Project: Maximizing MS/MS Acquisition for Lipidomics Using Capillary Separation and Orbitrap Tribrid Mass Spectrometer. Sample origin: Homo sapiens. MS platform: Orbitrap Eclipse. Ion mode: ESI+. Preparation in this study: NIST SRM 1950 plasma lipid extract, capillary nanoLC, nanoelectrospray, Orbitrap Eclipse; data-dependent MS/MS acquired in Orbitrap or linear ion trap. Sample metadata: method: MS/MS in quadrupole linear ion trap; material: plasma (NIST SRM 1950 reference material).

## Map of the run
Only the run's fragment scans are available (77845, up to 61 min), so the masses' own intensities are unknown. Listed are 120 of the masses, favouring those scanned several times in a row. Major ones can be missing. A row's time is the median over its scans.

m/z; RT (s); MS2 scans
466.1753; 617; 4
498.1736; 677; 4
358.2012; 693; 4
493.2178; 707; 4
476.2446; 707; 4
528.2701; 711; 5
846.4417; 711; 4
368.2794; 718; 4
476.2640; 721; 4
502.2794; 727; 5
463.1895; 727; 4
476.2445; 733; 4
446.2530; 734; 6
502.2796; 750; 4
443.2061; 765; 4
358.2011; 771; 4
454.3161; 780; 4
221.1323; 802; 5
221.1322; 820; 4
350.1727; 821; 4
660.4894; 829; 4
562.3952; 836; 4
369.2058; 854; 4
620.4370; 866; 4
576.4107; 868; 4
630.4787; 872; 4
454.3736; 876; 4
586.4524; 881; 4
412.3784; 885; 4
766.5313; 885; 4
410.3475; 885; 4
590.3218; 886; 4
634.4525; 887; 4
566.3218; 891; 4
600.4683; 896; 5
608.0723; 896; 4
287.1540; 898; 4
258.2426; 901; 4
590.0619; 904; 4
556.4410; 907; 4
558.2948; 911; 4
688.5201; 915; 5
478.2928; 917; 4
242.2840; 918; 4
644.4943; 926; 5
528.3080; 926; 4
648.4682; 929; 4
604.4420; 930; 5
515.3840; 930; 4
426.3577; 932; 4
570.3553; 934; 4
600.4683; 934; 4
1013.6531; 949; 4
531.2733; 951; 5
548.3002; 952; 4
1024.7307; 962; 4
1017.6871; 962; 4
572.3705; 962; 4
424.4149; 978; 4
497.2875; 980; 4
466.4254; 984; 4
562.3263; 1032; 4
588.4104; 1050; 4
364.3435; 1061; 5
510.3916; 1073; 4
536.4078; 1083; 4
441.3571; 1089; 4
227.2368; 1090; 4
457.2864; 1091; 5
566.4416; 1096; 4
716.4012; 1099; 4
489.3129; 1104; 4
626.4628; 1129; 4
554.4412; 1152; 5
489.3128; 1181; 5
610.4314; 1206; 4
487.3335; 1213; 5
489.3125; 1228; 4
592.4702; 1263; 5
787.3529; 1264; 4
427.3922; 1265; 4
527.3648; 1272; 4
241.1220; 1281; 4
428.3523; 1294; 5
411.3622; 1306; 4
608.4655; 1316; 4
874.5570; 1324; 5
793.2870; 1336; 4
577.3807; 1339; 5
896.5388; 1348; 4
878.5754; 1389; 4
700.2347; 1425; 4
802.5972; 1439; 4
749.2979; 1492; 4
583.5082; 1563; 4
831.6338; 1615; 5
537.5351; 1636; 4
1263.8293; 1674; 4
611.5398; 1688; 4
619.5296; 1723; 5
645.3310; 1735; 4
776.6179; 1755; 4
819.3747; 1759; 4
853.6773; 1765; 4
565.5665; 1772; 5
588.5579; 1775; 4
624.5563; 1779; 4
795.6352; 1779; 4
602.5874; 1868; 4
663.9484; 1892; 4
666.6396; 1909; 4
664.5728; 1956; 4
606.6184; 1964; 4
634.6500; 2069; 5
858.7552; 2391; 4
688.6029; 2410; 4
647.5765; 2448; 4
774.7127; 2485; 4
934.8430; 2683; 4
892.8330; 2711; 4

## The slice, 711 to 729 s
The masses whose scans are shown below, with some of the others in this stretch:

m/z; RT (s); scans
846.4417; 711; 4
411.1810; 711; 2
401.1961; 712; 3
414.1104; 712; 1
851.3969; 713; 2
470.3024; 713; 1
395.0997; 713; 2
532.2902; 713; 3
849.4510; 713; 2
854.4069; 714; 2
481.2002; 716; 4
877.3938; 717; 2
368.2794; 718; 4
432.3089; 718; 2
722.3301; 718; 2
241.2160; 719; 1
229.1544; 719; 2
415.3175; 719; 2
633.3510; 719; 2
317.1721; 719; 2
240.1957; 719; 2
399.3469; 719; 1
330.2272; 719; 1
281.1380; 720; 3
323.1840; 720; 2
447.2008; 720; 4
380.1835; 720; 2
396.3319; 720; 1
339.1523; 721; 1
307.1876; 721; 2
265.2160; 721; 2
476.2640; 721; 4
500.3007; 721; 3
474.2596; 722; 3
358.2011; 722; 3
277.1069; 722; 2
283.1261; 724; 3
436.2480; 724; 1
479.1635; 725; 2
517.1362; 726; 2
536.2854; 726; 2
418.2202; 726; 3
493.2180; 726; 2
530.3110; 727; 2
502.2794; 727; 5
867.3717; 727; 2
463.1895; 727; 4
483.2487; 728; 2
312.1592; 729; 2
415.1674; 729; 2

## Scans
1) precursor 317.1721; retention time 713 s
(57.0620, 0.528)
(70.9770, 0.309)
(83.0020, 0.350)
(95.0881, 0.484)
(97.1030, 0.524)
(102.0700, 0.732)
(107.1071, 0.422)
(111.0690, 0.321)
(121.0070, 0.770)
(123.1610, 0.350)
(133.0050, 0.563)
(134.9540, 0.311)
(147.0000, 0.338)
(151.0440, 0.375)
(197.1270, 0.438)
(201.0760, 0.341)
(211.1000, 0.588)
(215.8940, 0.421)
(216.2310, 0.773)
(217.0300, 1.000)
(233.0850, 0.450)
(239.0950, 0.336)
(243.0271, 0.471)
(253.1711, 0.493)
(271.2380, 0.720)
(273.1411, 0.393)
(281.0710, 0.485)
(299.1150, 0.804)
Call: Tentative composition C17H26NaO4+.

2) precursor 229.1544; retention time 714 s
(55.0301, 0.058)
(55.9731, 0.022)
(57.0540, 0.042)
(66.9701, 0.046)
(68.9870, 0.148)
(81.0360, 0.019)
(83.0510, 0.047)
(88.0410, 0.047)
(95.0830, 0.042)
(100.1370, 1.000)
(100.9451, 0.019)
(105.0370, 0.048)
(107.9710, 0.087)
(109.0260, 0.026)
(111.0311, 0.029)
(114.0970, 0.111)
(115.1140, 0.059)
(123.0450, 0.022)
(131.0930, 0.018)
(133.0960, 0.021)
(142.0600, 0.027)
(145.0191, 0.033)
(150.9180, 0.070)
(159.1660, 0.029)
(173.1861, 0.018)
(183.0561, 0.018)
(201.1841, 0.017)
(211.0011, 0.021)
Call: Tentative composition C11H21N2O3+. A better scan would help confirm this. Much of the strong signal is not assigned to this ion.

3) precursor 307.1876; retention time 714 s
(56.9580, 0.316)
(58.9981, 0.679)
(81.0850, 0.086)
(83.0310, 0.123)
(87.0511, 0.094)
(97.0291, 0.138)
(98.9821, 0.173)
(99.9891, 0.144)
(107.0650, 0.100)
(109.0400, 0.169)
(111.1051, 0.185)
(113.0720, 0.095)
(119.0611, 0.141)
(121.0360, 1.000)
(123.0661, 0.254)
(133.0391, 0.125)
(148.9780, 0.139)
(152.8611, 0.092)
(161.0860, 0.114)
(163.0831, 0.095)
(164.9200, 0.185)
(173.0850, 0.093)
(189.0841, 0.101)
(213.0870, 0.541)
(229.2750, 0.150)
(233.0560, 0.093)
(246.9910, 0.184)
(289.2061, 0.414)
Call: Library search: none. No formula scored well.

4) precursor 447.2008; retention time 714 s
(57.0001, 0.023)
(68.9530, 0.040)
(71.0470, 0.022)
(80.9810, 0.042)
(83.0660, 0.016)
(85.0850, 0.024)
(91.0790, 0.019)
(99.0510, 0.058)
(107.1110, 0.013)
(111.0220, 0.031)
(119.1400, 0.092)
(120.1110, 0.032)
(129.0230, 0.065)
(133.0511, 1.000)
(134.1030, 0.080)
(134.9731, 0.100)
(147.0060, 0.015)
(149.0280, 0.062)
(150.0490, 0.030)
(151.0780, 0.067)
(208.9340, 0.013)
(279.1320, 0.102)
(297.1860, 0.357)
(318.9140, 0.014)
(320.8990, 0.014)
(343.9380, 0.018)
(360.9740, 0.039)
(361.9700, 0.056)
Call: Tentative composition C24H31O8+. A better scan would help confirm this. Much of the strong signal is not assigned to this ion.

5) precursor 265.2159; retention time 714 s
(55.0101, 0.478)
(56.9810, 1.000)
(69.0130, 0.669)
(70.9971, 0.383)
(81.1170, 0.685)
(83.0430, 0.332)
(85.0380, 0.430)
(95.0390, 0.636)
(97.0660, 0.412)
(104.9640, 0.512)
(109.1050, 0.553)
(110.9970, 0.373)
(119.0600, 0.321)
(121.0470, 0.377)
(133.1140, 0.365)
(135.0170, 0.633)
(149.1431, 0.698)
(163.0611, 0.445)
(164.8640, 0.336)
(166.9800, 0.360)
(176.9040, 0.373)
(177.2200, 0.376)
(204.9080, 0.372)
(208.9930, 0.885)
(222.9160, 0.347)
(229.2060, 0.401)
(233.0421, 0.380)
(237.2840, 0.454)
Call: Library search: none. No formula scored well.

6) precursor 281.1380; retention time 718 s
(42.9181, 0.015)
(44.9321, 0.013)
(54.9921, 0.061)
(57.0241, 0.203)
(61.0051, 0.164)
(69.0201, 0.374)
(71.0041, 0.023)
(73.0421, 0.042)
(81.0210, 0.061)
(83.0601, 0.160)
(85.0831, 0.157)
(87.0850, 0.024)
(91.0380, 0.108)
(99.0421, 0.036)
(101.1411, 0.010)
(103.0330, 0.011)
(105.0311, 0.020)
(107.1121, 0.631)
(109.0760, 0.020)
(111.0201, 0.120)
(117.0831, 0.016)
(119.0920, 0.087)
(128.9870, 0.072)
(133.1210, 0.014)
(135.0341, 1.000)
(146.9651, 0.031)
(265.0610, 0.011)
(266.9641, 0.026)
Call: The ion is C15H21O5+. A better scan would help confirm this. Much of the strong signal is not assigned to this ion.

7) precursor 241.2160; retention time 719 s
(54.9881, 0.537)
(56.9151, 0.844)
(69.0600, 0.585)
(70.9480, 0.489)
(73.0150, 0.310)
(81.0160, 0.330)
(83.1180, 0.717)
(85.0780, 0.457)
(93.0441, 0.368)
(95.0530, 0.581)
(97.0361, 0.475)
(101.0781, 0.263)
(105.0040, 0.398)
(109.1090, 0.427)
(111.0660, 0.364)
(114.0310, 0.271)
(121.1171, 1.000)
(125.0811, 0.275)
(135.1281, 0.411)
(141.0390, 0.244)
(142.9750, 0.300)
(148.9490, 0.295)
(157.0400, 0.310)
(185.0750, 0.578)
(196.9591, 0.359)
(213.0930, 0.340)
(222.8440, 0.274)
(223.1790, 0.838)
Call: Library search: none. No formula scored well.

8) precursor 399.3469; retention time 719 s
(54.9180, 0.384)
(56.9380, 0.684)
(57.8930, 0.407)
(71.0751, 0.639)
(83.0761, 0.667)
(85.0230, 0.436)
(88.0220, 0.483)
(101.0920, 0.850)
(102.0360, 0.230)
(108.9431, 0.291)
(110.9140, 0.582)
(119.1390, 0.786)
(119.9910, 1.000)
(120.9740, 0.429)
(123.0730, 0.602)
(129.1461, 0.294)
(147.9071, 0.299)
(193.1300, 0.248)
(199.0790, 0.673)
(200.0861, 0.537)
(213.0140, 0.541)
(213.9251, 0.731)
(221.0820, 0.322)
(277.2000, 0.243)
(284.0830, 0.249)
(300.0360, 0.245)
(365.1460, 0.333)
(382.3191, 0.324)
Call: Tentative composition C24H47O4+. A better scan would help confirm this. Much of the strong signal is not assigned to this ion.

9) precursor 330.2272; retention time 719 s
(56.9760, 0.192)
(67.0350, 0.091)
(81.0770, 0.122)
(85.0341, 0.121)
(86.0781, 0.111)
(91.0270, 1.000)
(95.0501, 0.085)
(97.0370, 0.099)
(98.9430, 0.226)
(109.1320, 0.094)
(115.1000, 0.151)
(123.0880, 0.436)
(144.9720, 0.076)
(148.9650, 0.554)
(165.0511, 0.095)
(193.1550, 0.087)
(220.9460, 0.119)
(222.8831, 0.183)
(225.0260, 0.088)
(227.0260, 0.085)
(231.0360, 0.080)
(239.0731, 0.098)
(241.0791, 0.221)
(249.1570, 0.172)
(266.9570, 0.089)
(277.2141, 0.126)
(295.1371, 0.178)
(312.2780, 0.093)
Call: Tentative composition C17H32NO5+. A better scan would help confirm this. Much of the strong signal is not assigned to this ion.

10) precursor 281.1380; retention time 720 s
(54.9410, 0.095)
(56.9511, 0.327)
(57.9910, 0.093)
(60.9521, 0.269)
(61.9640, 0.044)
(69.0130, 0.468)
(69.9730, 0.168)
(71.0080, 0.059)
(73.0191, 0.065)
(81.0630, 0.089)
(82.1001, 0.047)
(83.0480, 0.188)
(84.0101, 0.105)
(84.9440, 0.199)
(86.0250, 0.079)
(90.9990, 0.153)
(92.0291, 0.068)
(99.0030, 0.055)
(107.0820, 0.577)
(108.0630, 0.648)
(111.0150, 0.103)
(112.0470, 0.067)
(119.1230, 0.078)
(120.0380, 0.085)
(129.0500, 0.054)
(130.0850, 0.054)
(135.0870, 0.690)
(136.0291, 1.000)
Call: The ion is C15H21O5+. A better scan would help confirm this. Much of the strong signal is not assigned to this ion.

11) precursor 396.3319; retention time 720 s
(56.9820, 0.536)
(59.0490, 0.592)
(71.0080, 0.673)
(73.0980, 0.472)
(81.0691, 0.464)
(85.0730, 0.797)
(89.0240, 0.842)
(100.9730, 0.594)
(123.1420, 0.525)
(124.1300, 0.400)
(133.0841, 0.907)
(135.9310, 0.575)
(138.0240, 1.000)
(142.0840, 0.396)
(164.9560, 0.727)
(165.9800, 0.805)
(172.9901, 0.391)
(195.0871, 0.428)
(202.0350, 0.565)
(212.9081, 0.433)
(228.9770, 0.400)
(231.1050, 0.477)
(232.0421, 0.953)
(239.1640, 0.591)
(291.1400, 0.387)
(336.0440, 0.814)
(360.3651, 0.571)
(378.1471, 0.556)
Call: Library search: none. No formula scored well.

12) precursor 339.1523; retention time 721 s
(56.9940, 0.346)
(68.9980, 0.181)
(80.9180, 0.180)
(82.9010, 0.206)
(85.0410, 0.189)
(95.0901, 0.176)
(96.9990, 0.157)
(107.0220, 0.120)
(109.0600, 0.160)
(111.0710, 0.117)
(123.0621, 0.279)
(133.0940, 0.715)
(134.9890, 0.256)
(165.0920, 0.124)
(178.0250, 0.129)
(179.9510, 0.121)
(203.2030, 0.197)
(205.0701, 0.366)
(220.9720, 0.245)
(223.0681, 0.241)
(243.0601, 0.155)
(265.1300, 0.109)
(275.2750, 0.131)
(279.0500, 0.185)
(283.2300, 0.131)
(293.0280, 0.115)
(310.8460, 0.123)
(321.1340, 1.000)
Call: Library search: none. No formula scored well.

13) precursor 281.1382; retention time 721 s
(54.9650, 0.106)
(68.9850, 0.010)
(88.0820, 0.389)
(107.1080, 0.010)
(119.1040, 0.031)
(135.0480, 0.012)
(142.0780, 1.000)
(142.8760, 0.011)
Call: Tentative composition C15H21O5+. Confidence 0.61.
Peak assignments:
142.0780 C11H10+•

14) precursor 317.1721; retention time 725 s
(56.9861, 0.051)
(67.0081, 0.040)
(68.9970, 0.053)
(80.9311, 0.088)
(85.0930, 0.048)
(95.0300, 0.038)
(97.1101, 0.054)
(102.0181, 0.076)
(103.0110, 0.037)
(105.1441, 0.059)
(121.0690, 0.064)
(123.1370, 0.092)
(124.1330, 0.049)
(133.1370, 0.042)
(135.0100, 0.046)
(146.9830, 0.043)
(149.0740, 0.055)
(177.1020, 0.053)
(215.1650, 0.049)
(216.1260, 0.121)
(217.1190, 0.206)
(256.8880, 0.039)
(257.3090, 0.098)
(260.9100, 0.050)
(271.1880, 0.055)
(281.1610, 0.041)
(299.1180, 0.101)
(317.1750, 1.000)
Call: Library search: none. No formula scored well.

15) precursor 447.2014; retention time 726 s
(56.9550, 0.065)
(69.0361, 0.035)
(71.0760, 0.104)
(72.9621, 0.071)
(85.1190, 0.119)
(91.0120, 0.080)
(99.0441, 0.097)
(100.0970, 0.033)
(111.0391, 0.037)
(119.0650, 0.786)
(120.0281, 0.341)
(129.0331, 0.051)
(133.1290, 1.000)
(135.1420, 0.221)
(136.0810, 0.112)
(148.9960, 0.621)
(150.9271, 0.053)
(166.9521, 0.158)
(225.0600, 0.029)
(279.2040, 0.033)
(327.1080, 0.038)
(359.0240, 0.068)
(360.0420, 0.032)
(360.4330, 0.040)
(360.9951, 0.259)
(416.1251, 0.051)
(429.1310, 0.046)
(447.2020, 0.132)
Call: Tentative composition C24H31O8+. A better scan would help confirm this. Much of the strong signal is not assigned to this ion.

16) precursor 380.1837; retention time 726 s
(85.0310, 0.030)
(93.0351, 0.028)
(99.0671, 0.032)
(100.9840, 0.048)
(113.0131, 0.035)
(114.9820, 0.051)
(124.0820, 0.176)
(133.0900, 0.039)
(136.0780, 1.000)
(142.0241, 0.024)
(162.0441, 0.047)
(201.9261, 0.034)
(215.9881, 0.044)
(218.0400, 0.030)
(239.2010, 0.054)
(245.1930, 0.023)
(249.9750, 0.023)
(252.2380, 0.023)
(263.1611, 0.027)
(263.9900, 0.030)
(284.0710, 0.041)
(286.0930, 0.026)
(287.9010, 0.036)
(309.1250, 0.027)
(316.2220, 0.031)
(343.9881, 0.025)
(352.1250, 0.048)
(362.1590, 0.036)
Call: Tentative composition C21H27NNaO4+. Another ion of the same compound would help confirm this. Much of the strong signal is not assigned to this ion.

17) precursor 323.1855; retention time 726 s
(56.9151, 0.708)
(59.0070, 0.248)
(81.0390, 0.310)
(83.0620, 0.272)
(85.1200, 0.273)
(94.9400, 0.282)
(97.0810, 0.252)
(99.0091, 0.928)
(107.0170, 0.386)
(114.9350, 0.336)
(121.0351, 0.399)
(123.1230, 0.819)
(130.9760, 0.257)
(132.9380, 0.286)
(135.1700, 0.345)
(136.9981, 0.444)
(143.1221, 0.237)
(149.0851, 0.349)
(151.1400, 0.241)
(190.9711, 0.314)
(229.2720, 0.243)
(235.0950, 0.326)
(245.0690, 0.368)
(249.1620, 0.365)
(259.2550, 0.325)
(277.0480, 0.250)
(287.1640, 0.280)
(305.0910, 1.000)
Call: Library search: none. No formula scored well. Mass differences fit 2 H2O to 287.1640, C6H12O6 to 143.1221.

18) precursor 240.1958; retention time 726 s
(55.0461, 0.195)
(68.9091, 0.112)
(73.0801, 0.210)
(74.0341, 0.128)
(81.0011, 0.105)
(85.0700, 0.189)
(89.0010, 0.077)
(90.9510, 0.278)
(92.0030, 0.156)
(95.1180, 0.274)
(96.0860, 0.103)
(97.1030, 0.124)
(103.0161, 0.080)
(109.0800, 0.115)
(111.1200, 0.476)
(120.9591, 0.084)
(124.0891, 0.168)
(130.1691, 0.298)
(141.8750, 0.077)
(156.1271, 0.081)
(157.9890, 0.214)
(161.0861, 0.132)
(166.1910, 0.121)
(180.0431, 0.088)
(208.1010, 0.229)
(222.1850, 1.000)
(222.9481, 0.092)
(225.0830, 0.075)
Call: The ion is C14H26NO2+.

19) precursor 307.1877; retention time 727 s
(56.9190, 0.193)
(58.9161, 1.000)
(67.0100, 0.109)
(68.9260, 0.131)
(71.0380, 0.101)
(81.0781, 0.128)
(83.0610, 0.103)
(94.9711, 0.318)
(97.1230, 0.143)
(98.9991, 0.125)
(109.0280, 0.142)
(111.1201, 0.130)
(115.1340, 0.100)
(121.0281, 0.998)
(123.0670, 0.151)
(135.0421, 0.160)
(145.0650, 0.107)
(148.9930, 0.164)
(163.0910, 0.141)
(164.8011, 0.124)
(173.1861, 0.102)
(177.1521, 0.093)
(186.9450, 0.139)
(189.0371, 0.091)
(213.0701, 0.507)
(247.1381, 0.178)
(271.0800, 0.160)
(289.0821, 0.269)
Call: Tentative composition C16H28NaO4+. Another ion of the same compound would help confirm this.

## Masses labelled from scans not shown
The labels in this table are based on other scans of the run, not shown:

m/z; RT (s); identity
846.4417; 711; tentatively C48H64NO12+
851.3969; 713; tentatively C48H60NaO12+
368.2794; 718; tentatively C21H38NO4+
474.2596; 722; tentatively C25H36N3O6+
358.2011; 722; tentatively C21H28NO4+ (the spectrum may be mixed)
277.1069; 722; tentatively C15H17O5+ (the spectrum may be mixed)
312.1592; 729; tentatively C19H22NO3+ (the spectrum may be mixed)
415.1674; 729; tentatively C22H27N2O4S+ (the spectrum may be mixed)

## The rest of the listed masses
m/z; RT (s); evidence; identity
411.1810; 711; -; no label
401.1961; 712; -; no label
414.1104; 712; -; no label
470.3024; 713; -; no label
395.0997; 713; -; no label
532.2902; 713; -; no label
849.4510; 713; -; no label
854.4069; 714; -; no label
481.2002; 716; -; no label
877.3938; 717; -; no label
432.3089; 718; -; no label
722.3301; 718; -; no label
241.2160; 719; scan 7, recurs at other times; no label (perhaps background, or a peak's tail)
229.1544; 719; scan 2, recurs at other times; tentatively C11H21N2O3+ (the spectrum may be mixed) (perhaps background, or a peak's tail)
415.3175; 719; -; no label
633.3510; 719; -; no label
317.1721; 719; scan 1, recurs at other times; tentatively C17H26NaO4+ (perhaps background, or a peak's tail)
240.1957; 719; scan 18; probably C14H26NO2+
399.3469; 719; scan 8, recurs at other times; tentatively C24H47O4+ (the spectrum may be mixed) (perhaps background, or a peak's tail)
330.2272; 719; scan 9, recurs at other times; tentatively C17H32NO5+ (the spectrum may be mixed) (perhaps background, or a peak's tail)
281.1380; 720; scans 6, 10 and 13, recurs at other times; probably C15H21O5+ (the spectrum may be mixed) (perhaps background, or a peak's tail)
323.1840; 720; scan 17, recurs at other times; no label (perhaps background, or a peak's tail)
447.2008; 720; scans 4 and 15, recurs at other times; tentatively C24H31O8+ (the spectrum may be mixed) (perhaps background, or a peak's tail)
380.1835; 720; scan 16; tentatively C21H27NNaO4+ (the spectrum may be mixed)
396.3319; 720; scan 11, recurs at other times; no label (perhaps background, or a peak's tail)
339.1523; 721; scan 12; no label
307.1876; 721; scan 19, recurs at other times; tentatively C16H28NaO4+ (perhaps background, or a peak's tail)
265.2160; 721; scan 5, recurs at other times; no label (perhaps background, or a peak's tail)
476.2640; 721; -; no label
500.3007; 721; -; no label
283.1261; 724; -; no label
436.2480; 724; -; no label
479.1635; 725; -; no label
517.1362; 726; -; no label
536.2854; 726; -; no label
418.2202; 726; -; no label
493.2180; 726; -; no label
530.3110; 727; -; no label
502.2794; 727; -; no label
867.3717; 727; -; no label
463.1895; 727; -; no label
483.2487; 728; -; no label